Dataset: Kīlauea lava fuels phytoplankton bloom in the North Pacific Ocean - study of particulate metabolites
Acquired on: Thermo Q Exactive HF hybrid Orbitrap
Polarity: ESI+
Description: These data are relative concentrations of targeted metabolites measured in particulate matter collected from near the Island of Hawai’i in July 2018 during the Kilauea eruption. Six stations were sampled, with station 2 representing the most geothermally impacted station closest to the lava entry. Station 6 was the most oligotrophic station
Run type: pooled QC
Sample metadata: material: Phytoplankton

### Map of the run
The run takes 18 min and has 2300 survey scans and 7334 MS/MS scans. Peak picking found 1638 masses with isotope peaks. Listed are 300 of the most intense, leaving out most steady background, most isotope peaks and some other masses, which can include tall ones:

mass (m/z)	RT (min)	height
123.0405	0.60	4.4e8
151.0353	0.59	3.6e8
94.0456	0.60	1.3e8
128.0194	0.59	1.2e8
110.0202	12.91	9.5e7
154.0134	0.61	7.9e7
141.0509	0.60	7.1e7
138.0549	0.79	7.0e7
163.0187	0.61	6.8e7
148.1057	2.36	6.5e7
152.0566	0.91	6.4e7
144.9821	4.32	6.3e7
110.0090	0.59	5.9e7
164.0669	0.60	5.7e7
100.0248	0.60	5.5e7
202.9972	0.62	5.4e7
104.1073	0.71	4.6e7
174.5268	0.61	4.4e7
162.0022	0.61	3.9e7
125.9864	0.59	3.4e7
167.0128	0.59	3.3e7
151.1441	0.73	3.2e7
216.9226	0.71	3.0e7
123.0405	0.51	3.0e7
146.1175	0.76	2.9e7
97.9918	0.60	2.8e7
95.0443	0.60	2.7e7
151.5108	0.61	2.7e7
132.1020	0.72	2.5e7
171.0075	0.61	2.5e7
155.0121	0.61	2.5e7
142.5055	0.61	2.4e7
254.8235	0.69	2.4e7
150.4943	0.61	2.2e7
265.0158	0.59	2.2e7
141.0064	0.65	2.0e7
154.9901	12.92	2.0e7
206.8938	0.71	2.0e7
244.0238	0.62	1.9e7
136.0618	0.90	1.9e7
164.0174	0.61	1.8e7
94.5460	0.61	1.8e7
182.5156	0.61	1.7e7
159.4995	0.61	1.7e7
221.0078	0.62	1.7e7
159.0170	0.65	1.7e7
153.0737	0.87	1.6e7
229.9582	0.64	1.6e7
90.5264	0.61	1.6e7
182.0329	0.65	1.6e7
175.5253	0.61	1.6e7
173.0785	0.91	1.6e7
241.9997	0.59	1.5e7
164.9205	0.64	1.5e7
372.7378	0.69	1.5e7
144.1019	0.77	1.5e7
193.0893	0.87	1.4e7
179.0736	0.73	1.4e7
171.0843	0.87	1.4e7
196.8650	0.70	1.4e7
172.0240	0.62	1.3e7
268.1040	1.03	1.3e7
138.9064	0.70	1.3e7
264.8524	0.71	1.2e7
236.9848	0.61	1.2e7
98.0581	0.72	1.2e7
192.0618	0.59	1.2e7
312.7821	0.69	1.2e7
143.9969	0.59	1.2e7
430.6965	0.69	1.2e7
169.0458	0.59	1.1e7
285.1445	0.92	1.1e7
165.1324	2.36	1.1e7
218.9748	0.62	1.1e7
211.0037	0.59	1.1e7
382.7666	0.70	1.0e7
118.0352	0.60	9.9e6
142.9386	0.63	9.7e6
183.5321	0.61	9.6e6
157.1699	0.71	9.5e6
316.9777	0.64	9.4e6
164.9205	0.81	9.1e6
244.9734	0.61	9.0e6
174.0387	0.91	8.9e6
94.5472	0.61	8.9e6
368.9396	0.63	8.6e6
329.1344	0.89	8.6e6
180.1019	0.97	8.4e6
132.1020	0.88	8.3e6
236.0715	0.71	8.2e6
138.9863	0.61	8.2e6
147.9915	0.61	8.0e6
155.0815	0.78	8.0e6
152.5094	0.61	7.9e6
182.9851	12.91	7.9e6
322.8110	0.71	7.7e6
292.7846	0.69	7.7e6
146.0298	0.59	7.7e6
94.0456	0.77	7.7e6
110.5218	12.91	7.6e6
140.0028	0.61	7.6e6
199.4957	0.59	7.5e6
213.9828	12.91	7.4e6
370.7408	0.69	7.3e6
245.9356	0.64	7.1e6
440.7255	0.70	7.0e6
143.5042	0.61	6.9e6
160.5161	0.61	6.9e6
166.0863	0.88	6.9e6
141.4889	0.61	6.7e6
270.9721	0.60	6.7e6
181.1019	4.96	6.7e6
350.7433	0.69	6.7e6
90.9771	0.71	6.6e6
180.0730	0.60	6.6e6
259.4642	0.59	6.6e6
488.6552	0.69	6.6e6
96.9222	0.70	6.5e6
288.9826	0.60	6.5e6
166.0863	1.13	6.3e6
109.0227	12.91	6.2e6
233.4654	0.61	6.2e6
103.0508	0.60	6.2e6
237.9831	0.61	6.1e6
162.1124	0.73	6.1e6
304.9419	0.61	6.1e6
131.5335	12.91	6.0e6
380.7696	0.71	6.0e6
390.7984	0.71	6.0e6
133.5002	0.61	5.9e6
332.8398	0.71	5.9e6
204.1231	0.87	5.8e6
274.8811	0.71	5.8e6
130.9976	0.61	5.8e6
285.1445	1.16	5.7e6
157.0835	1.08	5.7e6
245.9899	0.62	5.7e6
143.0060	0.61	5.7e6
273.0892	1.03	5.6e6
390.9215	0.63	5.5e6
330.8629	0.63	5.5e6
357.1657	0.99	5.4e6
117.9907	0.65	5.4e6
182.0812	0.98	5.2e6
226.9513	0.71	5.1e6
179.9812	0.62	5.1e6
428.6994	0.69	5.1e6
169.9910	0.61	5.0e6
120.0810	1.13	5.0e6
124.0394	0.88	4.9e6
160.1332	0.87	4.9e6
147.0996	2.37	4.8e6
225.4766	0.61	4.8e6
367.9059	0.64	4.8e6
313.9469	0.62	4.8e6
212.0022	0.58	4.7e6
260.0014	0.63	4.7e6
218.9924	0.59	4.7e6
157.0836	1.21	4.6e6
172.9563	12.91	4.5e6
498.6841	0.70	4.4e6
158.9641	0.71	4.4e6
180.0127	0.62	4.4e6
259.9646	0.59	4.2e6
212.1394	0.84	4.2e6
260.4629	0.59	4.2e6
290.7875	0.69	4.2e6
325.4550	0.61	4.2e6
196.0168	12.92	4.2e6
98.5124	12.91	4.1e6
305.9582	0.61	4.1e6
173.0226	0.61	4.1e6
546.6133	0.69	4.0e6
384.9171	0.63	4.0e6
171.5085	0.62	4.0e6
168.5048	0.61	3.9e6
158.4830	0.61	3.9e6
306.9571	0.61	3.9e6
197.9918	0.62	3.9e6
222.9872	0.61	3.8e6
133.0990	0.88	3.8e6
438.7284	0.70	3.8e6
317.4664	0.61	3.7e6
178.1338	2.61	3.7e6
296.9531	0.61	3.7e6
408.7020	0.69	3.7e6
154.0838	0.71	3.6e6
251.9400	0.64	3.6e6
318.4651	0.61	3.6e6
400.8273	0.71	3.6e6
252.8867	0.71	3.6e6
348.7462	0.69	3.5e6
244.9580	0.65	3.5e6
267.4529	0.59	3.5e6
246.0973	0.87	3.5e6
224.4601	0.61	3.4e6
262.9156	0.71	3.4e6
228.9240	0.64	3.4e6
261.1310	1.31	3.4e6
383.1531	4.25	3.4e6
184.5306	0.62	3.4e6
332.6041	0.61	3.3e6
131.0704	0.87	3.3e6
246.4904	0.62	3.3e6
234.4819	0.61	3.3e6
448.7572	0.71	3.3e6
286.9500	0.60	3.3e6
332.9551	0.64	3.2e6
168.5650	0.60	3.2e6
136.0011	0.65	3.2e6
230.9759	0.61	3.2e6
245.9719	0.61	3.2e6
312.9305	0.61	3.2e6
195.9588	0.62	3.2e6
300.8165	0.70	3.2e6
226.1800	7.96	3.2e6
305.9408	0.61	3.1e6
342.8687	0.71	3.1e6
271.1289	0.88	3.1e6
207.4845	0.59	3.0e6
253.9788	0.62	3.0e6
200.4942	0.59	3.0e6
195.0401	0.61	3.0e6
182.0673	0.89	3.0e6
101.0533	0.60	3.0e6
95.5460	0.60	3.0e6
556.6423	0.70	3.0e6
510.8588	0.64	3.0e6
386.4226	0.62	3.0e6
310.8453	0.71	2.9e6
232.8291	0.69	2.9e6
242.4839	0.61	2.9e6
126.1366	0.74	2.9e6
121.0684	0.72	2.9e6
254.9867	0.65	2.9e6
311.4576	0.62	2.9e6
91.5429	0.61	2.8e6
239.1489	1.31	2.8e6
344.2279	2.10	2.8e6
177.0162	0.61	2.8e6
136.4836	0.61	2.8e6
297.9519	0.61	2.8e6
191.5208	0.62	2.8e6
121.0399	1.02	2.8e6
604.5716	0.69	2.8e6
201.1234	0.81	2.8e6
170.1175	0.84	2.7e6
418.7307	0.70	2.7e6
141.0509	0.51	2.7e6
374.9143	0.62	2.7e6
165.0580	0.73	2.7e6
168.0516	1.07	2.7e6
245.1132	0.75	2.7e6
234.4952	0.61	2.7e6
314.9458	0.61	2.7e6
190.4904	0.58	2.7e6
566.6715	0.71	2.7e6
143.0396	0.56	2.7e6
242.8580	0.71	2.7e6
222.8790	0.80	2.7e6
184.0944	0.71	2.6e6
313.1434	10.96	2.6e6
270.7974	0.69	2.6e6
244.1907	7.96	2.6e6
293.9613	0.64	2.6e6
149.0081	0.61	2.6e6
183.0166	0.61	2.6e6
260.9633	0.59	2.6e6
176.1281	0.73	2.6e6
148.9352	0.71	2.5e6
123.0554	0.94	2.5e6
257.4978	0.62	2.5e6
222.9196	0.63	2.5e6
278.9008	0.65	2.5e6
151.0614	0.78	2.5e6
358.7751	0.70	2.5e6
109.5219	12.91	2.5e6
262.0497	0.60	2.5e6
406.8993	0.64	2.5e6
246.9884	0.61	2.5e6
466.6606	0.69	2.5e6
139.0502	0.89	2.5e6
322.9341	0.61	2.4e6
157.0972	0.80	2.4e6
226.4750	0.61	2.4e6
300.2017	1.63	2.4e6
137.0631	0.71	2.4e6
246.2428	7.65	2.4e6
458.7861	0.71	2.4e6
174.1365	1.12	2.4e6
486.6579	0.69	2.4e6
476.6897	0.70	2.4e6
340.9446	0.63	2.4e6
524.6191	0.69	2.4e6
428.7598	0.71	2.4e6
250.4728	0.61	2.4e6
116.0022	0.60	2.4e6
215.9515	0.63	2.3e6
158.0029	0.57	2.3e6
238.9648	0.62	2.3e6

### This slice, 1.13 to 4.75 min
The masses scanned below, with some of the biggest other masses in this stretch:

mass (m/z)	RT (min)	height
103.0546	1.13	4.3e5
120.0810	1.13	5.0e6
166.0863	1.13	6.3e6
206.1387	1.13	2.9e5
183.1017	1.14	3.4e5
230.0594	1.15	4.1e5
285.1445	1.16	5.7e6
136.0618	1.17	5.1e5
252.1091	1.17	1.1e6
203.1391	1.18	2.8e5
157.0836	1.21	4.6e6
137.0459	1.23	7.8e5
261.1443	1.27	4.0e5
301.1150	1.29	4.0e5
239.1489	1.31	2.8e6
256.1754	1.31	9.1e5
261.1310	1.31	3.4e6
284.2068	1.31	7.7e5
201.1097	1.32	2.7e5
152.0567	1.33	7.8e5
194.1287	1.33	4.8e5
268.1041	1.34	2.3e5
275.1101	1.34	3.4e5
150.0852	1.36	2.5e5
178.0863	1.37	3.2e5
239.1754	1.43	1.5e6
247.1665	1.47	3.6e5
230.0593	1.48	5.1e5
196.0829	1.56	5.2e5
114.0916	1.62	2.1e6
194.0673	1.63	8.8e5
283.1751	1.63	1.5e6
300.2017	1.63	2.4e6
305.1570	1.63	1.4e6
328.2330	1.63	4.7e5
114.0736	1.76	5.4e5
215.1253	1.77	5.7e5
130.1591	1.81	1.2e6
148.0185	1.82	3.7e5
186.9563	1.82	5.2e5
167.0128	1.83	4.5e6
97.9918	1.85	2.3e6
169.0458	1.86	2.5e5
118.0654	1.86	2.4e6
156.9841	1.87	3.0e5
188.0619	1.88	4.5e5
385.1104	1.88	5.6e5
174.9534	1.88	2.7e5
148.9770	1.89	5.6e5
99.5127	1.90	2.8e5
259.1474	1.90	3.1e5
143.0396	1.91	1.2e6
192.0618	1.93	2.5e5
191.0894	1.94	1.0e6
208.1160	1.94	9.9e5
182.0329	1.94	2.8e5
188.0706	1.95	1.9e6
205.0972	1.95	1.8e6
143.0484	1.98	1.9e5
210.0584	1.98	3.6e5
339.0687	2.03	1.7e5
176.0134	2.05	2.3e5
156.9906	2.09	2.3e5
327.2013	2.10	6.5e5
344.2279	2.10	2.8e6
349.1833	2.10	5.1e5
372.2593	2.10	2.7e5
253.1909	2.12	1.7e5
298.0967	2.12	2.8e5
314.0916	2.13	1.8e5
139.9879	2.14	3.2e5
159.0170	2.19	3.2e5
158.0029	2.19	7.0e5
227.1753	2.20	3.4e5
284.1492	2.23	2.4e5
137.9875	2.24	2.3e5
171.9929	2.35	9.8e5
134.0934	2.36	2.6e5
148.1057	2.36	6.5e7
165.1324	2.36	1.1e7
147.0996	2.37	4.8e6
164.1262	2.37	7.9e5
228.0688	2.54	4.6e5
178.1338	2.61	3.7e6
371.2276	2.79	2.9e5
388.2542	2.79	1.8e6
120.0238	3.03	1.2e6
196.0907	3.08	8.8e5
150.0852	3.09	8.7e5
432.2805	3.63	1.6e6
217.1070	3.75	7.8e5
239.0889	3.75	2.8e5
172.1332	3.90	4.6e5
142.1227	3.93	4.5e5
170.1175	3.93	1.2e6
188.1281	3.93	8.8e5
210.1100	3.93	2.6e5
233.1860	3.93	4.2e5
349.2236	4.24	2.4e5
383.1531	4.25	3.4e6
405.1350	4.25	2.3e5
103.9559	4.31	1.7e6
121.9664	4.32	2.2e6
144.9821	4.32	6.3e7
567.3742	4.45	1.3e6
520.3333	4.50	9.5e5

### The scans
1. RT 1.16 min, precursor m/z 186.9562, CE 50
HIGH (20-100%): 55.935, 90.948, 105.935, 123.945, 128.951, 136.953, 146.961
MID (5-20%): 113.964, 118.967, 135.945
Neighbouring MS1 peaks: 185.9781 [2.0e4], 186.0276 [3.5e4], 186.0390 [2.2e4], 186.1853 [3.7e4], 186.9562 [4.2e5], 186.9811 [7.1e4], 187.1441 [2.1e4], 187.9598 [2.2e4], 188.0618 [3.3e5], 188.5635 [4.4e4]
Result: Reads as inorganic or metal-containing ion. Confidence 0.80.

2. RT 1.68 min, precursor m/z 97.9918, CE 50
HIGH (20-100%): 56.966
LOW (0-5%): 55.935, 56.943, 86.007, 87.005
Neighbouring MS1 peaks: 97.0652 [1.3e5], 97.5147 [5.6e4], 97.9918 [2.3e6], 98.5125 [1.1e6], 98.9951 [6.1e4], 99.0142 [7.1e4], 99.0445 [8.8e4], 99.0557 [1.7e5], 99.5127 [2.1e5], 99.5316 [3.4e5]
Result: Reads as inorganic or metal-containing ion. A better scan would help confirm this. Confidence 0.78.

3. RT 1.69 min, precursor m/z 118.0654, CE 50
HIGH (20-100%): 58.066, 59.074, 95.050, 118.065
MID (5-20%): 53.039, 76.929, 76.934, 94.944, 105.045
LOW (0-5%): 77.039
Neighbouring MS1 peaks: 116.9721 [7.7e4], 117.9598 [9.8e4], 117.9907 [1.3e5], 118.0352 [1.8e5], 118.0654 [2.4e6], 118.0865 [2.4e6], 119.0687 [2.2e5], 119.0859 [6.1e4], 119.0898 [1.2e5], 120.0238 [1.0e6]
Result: Ion formula C8H8N+; adduct and structure open. The spectrum may be mixed.

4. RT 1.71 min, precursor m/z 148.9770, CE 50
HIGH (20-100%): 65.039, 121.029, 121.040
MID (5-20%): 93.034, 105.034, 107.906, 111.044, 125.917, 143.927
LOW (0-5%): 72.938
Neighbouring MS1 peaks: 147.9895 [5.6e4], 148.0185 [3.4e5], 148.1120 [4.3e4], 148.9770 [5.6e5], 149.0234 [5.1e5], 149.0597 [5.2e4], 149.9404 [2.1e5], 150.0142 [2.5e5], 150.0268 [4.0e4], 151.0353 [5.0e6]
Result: Unknown. The spectrum may be mixed.

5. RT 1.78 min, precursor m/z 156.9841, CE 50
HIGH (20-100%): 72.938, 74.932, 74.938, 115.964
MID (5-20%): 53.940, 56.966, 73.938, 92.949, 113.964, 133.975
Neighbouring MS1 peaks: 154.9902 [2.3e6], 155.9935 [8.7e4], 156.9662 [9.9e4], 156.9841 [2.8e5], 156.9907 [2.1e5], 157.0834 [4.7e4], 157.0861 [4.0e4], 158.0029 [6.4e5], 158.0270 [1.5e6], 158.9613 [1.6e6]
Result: Reads as inorganic or metal-containing ion. Confidence 0.80. The spectrum may be mixed.

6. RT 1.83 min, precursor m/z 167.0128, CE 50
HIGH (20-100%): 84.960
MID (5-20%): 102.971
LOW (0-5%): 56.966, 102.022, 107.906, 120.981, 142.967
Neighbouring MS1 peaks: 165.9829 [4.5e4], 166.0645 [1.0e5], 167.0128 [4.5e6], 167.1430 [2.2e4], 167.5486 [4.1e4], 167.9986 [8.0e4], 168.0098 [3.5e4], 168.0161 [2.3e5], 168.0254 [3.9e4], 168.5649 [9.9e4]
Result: Likely calcium adduct ion: CaC5H7N2O2+. Confidence 0.86.

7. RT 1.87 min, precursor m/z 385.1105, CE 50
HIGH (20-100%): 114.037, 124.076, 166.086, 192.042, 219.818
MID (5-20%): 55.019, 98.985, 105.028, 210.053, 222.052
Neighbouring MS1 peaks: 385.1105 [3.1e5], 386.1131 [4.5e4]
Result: Not annotated.

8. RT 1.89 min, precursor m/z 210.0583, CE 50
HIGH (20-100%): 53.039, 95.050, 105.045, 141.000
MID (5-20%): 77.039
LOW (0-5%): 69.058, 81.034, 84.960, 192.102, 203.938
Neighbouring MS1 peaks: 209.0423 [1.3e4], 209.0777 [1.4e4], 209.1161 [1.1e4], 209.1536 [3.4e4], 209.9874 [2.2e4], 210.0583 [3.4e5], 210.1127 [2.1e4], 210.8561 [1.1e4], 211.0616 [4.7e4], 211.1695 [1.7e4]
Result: Ion formula C10H12NO2S+; adduct and structure open. Confidence 0.98. Likely class: Benzene and substituted derivatives.
Annotated peaks:
- m/z 53.039 C4H5+
- m/z 77.039 C6H5+
- m/z 95.050 C6H7O+
- m/z 141.000 C6H5O2S+

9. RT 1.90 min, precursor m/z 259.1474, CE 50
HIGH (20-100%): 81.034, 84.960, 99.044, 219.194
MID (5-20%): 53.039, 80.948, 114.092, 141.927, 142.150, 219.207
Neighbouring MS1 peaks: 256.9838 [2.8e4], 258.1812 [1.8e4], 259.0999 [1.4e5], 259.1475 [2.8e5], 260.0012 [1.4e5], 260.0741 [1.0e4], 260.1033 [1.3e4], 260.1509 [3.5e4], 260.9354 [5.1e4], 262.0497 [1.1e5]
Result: Unassigned.

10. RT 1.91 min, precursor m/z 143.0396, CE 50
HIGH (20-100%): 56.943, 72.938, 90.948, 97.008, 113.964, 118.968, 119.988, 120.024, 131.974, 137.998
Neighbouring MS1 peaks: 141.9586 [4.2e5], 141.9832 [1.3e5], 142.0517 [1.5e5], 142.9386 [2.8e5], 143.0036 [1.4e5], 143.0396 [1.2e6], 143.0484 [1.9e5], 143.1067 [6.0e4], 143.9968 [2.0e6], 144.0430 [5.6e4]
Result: Unassigned.

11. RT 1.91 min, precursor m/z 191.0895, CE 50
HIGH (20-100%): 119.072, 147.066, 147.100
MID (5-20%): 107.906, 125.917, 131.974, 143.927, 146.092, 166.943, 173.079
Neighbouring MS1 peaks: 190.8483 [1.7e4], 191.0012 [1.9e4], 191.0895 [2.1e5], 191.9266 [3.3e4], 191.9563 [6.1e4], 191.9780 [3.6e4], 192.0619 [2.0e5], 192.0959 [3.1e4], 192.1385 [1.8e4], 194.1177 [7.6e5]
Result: Reads as siloxane background ion. Confidence 0.95.

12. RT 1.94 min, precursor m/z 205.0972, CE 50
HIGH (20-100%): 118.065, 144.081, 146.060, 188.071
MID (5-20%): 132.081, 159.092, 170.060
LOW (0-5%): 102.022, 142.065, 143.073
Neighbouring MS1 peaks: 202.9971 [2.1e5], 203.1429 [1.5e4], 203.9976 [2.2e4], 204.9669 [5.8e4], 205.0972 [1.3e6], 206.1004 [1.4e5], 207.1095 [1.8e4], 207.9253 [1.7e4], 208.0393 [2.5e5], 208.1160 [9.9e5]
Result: Neutral formula C11H12N2O2 ([M+H]+); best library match Tryptophan, SMILES NC(Cc1c[nH]c2ccccc12)C(=O)O. Belongs to Organoheterocyclic compounds / Indoles and derivatives.
Annotated peaks:
- m/z 118.065 C8H8N+ from *c1c[nH]c2ccccc12
- m/z 132.081 C9H10N+ from *Cc1c[nH]c2ccccc12
- m/z 142.065 C10H8N+
- m/z 144.081 C10H10N+
- m/z 146.060 C9H8NO+
- m/z 159.092 C10H11N2+ tryptophan immonium
- m/z 170.060 C11H8NO+
- m/z 188.071 C11H10NO2+

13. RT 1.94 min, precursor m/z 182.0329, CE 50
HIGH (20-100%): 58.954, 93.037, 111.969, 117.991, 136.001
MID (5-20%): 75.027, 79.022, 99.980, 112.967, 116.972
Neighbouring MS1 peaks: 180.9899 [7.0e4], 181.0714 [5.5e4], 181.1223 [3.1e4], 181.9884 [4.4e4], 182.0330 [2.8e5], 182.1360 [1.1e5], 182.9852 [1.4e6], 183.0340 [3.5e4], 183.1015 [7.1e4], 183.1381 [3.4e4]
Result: Unknown.

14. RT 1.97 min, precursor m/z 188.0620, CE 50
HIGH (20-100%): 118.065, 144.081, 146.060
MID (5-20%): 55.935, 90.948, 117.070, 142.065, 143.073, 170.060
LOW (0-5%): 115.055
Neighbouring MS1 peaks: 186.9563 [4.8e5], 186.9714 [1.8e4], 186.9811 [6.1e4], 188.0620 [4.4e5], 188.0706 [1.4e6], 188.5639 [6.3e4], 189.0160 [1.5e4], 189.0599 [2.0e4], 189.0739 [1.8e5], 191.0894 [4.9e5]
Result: Not annotated. The spectrum may be mixed.

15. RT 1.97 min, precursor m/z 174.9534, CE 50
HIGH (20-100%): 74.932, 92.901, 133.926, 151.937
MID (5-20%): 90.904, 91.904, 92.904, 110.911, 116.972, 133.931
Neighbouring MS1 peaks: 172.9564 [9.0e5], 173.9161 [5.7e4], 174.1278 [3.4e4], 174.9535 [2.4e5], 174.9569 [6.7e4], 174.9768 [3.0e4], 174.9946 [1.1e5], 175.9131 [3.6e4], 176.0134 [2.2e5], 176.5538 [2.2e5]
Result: Reads as inorganic or metal-containing ion. Confidence 0.80.

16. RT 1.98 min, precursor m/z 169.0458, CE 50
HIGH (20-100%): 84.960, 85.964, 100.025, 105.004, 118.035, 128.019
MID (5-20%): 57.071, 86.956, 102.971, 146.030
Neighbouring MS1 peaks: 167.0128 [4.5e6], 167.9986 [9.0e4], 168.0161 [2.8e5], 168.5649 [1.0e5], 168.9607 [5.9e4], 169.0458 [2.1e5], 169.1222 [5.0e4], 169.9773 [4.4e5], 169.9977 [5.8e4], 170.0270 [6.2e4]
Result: Unknown. The spectrum may be mixed.

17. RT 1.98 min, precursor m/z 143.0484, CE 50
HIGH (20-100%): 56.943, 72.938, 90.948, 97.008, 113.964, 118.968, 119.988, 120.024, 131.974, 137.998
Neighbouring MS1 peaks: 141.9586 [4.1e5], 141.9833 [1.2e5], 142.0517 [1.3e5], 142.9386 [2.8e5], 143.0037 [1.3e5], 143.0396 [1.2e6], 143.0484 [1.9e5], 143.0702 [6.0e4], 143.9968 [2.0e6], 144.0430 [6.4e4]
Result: No annotation. The spectrum may be mixed.

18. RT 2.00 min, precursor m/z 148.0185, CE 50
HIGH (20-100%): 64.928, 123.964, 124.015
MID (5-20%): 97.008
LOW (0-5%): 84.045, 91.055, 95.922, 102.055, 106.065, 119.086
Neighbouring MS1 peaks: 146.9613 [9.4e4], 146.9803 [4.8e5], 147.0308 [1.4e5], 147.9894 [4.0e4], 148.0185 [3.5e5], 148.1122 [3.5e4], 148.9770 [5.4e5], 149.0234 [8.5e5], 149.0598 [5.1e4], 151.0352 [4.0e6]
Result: Reads as inorganic or metal-containing ion. Confidence 0.80.

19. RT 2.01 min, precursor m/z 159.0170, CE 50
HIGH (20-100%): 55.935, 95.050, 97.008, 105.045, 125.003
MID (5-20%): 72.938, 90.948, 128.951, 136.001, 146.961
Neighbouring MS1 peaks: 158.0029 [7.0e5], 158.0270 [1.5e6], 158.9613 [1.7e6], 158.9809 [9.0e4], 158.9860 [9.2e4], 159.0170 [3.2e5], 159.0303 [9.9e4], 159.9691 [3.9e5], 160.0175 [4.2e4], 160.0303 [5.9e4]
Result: Unassigned. The spectrum may be mixed.

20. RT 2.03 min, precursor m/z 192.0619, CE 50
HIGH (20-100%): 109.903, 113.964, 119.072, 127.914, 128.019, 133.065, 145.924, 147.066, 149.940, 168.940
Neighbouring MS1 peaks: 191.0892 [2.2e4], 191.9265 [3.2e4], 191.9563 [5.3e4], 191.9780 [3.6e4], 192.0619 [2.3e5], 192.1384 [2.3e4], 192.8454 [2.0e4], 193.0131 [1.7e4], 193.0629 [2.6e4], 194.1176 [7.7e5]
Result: No confident match or formula.

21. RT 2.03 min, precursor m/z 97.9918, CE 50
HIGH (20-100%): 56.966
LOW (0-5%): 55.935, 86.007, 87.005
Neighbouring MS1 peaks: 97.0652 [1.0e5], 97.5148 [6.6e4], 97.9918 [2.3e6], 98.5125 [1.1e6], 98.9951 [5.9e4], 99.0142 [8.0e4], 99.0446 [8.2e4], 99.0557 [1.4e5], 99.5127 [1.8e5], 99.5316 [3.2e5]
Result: Reads as inorganic or metal-containing ion. A better scan would help confirm this. Confidence 0.78.

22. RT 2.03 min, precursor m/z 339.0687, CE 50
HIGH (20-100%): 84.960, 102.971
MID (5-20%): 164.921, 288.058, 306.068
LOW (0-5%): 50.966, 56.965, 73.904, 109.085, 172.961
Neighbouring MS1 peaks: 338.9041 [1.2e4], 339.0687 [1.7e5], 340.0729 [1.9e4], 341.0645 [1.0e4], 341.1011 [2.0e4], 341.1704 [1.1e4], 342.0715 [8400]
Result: Reads as inorganic or metal-containing ion. Confidence 0.80.

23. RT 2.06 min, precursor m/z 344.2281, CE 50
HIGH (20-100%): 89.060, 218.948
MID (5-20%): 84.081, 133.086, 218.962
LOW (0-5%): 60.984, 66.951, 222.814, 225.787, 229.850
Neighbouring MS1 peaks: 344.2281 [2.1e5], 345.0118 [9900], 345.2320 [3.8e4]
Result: Tentatively heptaethylene glycol, OCCOCCOCCOCCOCCOCCOCCO (C14H30O8, [M+NH4]+). Confidence 0.64.
Annotated peaks:
- m/z 89.060 C4H9O2+
- m/z 133.086 C6H13O3+
Candidates for C14H30O8 [M+NH4]+, with the chance of each:
- 0.64 heptaethylene glycol, OCCOCCOCCOCCOCCOCCOCCO
- 0.36 none of these

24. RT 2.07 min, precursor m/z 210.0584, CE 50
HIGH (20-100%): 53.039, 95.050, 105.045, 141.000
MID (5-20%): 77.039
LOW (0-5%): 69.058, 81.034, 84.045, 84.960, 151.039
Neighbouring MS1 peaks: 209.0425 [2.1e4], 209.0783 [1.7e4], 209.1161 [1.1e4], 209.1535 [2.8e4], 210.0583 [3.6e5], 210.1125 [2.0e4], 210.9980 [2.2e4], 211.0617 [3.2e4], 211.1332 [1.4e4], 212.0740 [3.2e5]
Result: Ion formula C10H12NO2S+; adduct and structure open. Confidence 0.98. Likely class: Benzene and substituted derivatives.
Annotated peaks:
- m/z 53.039 C4H5+
- m/z 77.039 C6H5+
- m/z 95.050 C6H7O+
- m/z 141.000 C6H5O2S+

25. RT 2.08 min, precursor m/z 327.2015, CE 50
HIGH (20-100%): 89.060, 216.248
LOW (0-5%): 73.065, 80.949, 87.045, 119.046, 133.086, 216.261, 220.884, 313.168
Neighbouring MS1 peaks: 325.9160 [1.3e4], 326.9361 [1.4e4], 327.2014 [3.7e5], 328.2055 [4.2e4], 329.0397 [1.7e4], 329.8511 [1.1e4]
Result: Elutes with scan 23, and together they fit one molecule, C14H30O8, as [M+NH4]+ there and [M+H]+ here. heptaethylene glycol, OCCOCCOCCOCCOCCOCCOCCO; C14H30O8, [M+H]+. No standard was run. Confidence 0.94. Likely class: Organooxygen compounds.
Annotated peaks:
- m/z 89.060 C4H9O2+ from *CCOCCO
Candidates for C14H30O8 [M+H]+, with the chance of each:
- 0.94 heptaethylene glycol, OCCOCCOCCOCCOCCOCCOCCO
- 0.06 none of these

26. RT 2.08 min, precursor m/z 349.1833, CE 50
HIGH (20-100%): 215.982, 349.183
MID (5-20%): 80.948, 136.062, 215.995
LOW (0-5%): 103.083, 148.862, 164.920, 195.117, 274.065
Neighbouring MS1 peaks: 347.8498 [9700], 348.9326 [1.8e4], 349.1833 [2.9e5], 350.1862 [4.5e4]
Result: Appears at about the same time as scan 25, and the two masses fit one molecule, C14H30O8, as [M+H]+ there and [M+Na]+ here. The ion is then C14H30NaO8+.

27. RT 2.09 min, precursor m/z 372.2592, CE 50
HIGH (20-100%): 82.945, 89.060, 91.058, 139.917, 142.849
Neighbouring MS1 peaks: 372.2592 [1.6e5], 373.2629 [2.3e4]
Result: Ion formula C16H38NO8+; adduct and structure open. A better scan would help confirm this. Much of the strong signal is not assigned to this ion.

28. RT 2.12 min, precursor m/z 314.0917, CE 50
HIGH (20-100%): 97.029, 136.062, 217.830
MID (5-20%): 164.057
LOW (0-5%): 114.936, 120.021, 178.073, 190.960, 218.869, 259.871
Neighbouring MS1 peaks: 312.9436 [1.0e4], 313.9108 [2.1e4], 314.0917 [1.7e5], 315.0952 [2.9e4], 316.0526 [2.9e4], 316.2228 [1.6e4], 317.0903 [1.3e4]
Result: [M+H]+ of C11H15N5O4S, probably 5'-Deoxy-5'-(methylsulfinyl)adenosine, C[S+]([O-])CC1OC(n2cnc3c(N)ncnc32)C(O)C1O. Confidence 0.70. Likely class: 5'-deoxyribonucleosides.
Annotated peaks:
- m/z 97.029 C5H5O2+
- m/z 164.057 C6H6N5O+
Candidates for C11H15N5O4S [M+H]+, with the chance of each:
- 0.70 5'-Deoxy-5'-(methylsulfinyl)adenosine, C[S+]([O-])CC1OC(n2cnc3c(N)ncnc32)C(O)C1O
- 0.30 none of these

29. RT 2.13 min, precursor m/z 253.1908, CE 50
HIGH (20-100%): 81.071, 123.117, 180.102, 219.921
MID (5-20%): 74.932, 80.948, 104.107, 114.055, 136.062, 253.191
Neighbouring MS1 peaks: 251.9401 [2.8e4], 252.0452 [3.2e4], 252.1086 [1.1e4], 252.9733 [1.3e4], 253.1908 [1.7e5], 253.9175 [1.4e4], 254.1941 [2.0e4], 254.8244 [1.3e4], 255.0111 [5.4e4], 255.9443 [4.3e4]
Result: Likely formula C14H24N2O2 ([M+H]+, ion C14H25N2O2+). Confidence 0.90.
Annotated peaks:
- m/z 81.071 C6H9+
- m/z 104.107 C5H14NO+
- m/z 114.055 C5H8NO2+
- m/z 123.117 C9H15+
- m/z 180.102 C10H14NO2+
- m/z 253.191 precursor
Candidates for C14H24N2O2 [M+H]+, with the chance of each:
- 0.34 CC1CC(=O)N(C2CC(C)(C)NC(C)(C)C2)C1=O
- 0.15 1-(2,2,6,6-tetramethylpiperidin-4-yl)piperidine-2,6-dione, CC1(C)CC(N2C(=O)CCCC2=O)CC(C)(C)N1
- 0.51 none of these

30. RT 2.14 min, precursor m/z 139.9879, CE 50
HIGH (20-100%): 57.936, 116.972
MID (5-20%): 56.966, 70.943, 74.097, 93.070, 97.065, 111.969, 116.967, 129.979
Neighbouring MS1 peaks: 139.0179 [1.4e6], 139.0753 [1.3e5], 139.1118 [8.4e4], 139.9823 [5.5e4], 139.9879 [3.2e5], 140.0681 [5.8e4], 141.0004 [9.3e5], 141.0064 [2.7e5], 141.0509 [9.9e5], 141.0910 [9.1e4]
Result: Reads as inorganic or metal-containing ion. A better scan would help confirm this. Confidence 0.78.

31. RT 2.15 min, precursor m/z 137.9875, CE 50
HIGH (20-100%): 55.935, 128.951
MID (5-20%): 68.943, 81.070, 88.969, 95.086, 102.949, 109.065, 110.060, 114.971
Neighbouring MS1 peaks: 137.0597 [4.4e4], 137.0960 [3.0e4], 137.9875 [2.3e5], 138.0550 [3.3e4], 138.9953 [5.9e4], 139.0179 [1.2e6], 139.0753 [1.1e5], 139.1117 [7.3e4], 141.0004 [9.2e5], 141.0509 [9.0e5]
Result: Reads as inorganic or metal-containing ion. Confidence 0.80.

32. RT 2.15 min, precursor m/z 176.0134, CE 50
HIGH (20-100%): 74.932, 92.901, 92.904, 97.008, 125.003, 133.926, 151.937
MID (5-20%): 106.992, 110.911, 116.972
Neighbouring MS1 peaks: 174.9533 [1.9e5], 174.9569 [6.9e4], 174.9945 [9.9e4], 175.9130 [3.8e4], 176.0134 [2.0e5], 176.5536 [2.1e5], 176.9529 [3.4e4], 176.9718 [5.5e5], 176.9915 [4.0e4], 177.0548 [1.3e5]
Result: Reads as inorganic or metal-containing ion. Confidence 0.80. The spectrum may be mixed.

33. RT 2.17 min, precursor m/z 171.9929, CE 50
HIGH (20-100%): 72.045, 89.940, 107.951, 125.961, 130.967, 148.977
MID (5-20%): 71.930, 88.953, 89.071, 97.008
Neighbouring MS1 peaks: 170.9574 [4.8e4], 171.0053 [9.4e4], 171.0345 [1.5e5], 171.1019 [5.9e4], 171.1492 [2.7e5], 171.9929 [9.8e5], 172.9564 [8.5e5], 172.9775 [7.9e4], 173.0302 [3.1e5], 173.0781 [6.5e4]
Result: Reads as inorganic or metal-containing ion. Confidence 0.80.

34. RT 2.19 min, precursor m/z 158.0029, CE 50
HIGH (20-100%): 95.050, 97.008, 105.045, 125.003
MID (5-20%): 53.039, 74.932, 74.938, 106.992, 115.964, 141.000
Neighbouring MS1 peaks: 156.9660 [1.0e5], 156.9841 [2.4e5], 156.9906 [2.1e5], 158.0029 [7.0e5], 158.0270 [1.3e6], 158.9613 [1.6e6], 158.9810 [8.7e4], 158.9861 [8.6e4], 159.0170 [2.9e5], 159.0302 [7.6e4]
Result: Not annotated. The spectrum may be mixed.

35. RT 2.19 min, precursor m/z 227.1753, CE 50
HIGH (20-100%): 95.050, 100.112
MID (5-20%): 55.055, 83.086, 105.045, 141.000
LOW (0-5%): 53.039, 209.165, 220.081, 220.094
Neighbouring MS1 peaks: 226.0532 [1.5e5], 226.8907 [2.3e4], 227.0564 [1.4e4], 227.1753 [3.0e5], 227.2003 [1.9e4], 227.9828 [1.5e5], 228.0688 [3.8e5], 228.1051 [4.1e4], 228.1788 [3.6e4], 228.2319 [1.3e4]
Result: Ion formula C12H23N2O2+; adduct and structure open. Confidence 0.99.
Annotated peaks:
- m/z 53.039 C4H5+
- m/z 55.055 C4H7+
- m/z 83.086 C6H11+
- m/z 95.050 C6H7O+
- m/z 100.112 C6H14N+
- m/z 105.045 C6H5N2+
Candidates for C12H22N2O2 [M+H]+, with the chance of each:
- 0.46 1,8-diazacyclotetradecane-2,7-dione, O=C1CCCCC(=O)NCCCCCCN1
- 0.54 none of these

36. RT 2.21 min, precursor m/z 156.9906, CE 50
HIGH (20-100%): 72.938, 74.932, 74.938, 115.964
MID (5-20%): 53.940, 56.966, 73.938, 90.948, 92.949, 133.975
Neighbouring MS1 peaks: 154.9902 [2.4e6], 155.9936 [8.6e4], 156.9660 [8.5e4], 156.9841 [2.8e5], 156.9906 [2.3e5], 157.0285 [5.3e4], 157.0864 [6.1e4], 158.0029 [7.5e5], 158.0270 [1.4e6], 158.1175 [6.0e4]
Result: Reads as inorganic or metal-containing ion. Confidence 0.80. The spectrum may be mixed.

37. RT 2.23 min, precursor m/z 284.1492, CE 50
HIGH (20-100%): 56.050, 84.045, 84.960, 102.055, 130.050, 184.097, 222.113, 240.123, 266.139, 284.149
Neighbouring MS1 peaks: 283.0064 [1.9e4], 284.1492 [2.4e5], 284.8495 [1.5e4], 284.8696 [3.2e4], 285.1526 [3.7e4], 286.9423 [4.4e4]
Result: Ion formula probably C14H22NO5+. Confidence 0.83.
Annotated peaks:
- m/z 56.050 C3H6N+
- m/z 84.045 C4H6NO+
- m/z 102.055 C4H8NO2+
- m/z 130.050 C5H8NO3+
- m/z 184.097 C9H14NO3+
- m/z 222.113 C12H16NO3+
- m/z 240.123 C12H18NO4+
- m/z 284.149 precursor

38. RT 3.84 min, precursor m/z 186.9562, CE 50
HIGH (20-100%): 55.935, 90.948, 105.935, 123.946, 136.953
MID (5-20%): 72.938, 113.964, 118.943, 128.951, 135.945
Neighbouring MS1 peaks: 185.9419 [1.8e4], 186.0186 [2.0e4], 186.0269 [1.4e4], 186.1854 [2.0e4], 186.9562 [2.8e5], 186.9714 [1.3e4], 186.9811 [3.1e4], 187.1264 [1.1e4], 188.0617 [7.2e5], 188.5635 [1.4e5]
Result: Reads as inorganic or metal-containing ion. Confidence 0.80.

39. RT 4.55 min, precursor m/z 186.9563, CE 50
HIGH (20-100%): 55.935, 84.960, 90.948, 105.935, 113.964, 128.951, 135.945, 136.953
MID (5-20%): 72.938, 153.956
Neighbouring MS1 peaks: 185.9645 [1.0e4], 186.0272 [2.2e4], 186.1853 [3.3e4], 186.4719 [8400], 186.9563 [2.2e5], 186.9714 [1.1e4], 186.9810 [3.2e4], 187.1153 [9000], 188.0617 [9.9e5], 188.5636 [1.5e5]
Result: Reads as inorganic or metal-containing ion. Confidence 0.80.

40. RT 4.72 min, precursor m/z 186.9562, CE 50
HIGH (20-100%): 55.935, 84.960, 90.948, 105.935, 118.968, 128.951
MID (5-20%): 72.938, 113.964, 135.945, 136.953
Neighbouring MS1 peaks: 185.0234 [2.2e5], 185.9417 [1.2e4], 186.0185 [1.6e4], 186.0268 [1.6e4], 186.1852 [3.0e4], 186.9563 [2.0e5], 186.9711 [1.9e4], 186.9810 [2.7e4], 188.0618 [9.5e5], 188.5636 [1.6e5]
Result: Reads as inorganic or metal-containing ion. Confidence 0.65.

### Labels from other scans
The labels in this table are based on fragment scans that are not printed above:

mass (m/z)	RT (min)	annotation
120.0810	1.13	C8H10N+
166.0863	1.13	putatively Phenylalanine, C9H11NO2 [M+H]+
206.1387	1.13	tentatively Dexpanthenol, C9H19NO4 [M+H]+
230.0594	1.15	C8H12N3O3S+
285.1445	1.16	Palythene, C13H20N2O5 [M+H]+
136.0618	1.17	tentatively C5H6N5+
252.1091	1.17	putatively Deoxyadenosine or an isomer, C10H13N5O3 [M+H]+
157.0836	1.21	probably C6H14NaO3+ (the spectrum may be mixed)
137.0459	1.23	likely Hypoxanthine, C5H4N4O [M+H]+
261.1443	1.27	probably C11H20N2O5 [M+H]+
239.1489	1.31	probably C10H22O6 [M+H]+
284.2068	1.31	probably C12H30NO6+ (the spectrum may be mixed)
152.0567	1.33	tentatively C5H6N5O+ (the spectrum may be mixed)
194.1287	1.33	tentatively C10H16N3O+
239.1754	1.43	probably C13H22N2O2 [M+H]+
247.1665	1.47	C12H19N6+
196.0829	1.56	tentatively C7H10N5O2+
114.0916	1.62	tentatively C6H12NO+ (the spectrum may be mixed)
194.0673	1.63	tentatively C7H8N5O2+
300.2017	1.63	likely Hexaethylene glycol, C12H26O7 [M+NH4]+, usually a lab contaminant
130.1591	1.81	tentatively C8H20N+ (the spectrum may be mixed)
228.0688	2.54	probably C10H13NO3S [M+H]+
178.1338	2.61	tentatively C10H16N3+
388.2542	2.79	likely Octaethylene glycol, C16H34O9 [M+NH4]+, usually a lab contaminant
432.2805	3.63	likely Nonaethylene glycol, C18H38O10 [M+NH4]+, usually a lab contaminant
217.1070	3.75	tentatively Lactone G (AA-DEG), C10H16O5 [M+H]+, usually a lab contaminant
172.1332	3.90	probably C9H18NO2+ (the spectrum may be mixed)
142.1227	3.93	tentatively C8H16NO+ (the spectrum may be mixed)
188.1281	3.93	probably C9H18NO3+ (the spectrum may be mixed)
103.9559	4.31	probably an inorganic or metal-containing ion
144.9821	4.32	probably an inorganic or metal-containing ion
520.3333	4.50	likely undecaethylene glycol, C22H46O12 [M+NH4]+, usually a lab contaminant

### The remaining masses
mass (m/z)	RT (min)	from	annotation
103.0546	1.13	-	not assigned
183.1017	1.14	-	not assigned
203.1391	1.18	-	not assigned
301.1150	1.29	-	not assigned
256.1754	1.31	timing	probably [M+NH4]+ of the molecule that gives 239.1489 (C10H22O6)
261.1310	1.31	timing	probably [M+Na]+ of the molecule that gives 239.1489 (C10H22O6)
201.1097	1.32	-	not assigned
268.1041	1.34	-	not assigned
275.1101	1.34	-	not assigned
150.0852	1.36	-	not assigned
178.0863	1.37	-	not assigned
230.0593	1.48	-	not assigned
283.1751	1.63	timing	probably [M+H]+ of the molecule that gives 300.2017 (likely Hexaethylene glycol), usually a lab contaminant
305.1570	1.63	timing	probably [M+Na]+ of the molecule that gives 300.2017 (likely Hexaethylene glycol), usually a lab contaminant
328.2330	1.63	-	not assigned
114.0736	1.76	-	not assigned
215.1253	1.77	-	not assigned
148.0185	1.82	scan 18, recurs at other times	probably an inorganic or metal-containing ion (perhaps background, or a peak's tail)
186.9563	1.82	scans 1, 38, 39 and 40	probably an inorganic or metal-containing ion
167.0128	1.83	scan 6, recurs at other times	probably a calcium adduct ion (perhaps background, or a peak's tail)
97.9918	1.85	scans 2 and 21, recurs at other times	probably an inorganic or metal-containing ion (perhaps background, or a peak's tail)
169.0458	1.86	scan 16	not assigned
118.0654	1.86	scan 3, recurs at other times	probably C8H8N+ (the spectrum may be mixed) (perhaps background, or a peak's tail)
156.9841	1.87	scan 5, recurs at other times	probably an inorganic or metal-containing ion (perhaps background, or a peak's tail)
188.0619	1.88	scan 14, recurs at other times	not assigned (perhaps background, or a peak's tail)
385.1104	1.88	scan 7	not assigned
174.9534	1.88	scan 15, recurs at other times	probably an inorganic or metal-containing ion (perhaps background, or a peak's tail)
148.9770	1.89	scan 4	not assigned
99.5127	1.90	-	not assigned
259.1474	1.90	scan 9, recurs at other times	not assigned (perhaps background, or a peak's tail)
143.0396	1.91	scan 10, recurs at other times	not assigned (perhaps background, or a peak's tail)
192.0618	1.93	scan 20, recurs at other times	not assigned (perhaps background, or a peak's tail)
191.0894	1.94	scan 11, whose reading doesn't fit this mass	not assigned
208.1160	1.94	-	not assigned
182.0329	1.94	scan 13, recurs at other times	not assigned (perhaps background, or a peak's tail)
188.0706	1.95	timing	probably [M+H-NH3]+ of the molecule that gives 205.0972 (putatively Tryptophan)
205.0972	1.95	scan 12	putatively Tryptophan, C11H12N2O2 [M+H]+
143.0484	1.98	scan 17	not assigned
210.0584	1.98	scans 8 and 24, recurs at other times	C10H12NO2S+ (perhaps background, or a peak's tail)
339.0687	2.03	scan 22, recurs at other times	probably an inorganic or metal-containing ion (perhaps background, or a peak's tail)
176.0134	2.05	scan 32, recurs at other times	probably an inorganic or metal-containing ion (perhaps background, or a peak's tail)
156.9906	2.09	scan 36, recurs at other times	probably an inorganic or metal-containing ion (perhaps background, or a peak's tail)
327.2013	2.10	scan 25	heptaethylene glycol, C14H30O8 [M+H]+, usually a lab contaminant
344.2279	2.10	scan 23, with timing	probably [M+NH4]+ of the molecule that gives 327.2013 (heptaethylene glycol), usually a lab contaminant
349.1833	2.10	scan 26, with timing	probably [M+Na]+ of the molecule that gives 327.2013 (heptaethylene glycol), usually a lab contaminant
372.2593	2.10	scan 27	probably C16H38NO8+ (the spectrum may be mixed)
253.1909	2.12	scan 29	probably C14H24N2O2 [M+H]+
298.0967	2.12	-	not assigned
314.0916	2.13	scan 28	likely 5'-Deoxy-5'-(methylsulfinyl)adenosine, C11H15N5O4S [M+H]+
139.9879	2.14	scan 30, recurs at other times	probably an inorganic or metal-containing ion (perhaps background, or a peak's tail)
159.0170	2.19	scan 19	not assigned
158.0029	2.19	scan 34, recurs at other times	not assigned (perhaps background, or a peak's tail)
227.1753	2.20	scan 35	C12H23N2O2+
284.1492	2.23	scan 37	tentatively C14H22NO5+
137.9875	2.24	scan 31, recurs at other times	probably an inorganic or metal-containing ion (perhaps background, or a peak's tail)
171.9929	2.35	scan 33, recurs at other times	probably an inorganic or metal-containing ion (perhaps background, or a peak's tail)
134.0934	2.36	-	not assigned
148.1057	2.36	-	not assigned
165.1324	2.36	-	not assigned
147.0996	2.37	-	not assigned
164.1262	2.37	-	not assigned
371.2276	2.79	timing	probably [M+H]+ of the molecule that gives 388.2542 (likely Octaethylene glycol), usually a lab contaminant
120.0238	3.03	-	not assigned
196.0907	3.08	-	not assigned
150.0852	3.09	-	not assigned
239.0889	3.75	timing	probably [M+Na]+ of the molecule that gives 217.1070 (tentatively Lactone G (AA-DEG)), usually a lab contaminant
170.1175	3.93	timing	probably [M+H-H2O]+ of the molecule that gives 188.1281 (C9H17NO3)
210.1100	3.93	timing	probably [M+Na]+ of the molecule that gives 188.1281 (C9H17NO3)
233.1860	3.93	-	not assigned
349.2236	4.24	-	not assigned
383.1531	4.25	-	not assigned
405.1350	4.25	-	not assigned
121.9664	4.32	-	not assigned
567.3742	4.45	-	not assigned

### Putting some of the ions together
- At 1.31 min, 3 masses probably come from one molecule, C10H22O6: 239.1489 [M+H]+, 261.1310 [M+Na]+ and 256.1754 [M+NH4]+.
- At 1.63 min, 3 masses probably come from one molecule, likely Hexaethylene glycol (C12H26O7), usually a lab contaminant: 300.2017 [M+NH4]+, 283.1751 [M+H]+ and 305.1570 [M+Na]+.
- At 1.95 min, 2 masses probably come from one molecule, putatively Tryptophan (C11H12N2O2): 205.0972 [M+H]+ and 188.0706 [M+H-NH3]+.
- At 2.10 min, 3 masses probably come from one molecule, heptaethylene glycol (C14H30O8), usually a lab contaminant: 327.2013 [M+H]+, 349.1833 [M+Na]+ and 344.2279 [M+NH4]+.
- At 2.79 min, 2 masses probably come from one molecule, likely Octaethylene glycol (C16H34O9), usually a lab contaminant: 388.2542 [M+NH4]+ and 371.2276 [M+H]+.
- At 3.75 min, 2 masses probably come from one molecule, tentatively Lactone G (AA-DEG) (C10H16O5), usually a lab contaminant: 217.1070 [M+H]+ and 239.0889 [M+Na]+.
- At 3.93 min, 3 masses probably come from one molecule, C9H17NO3: 188.1281 [M+H]+, 210.1100 [M+Na]+ and 170.1175 [M+H-H2O]+.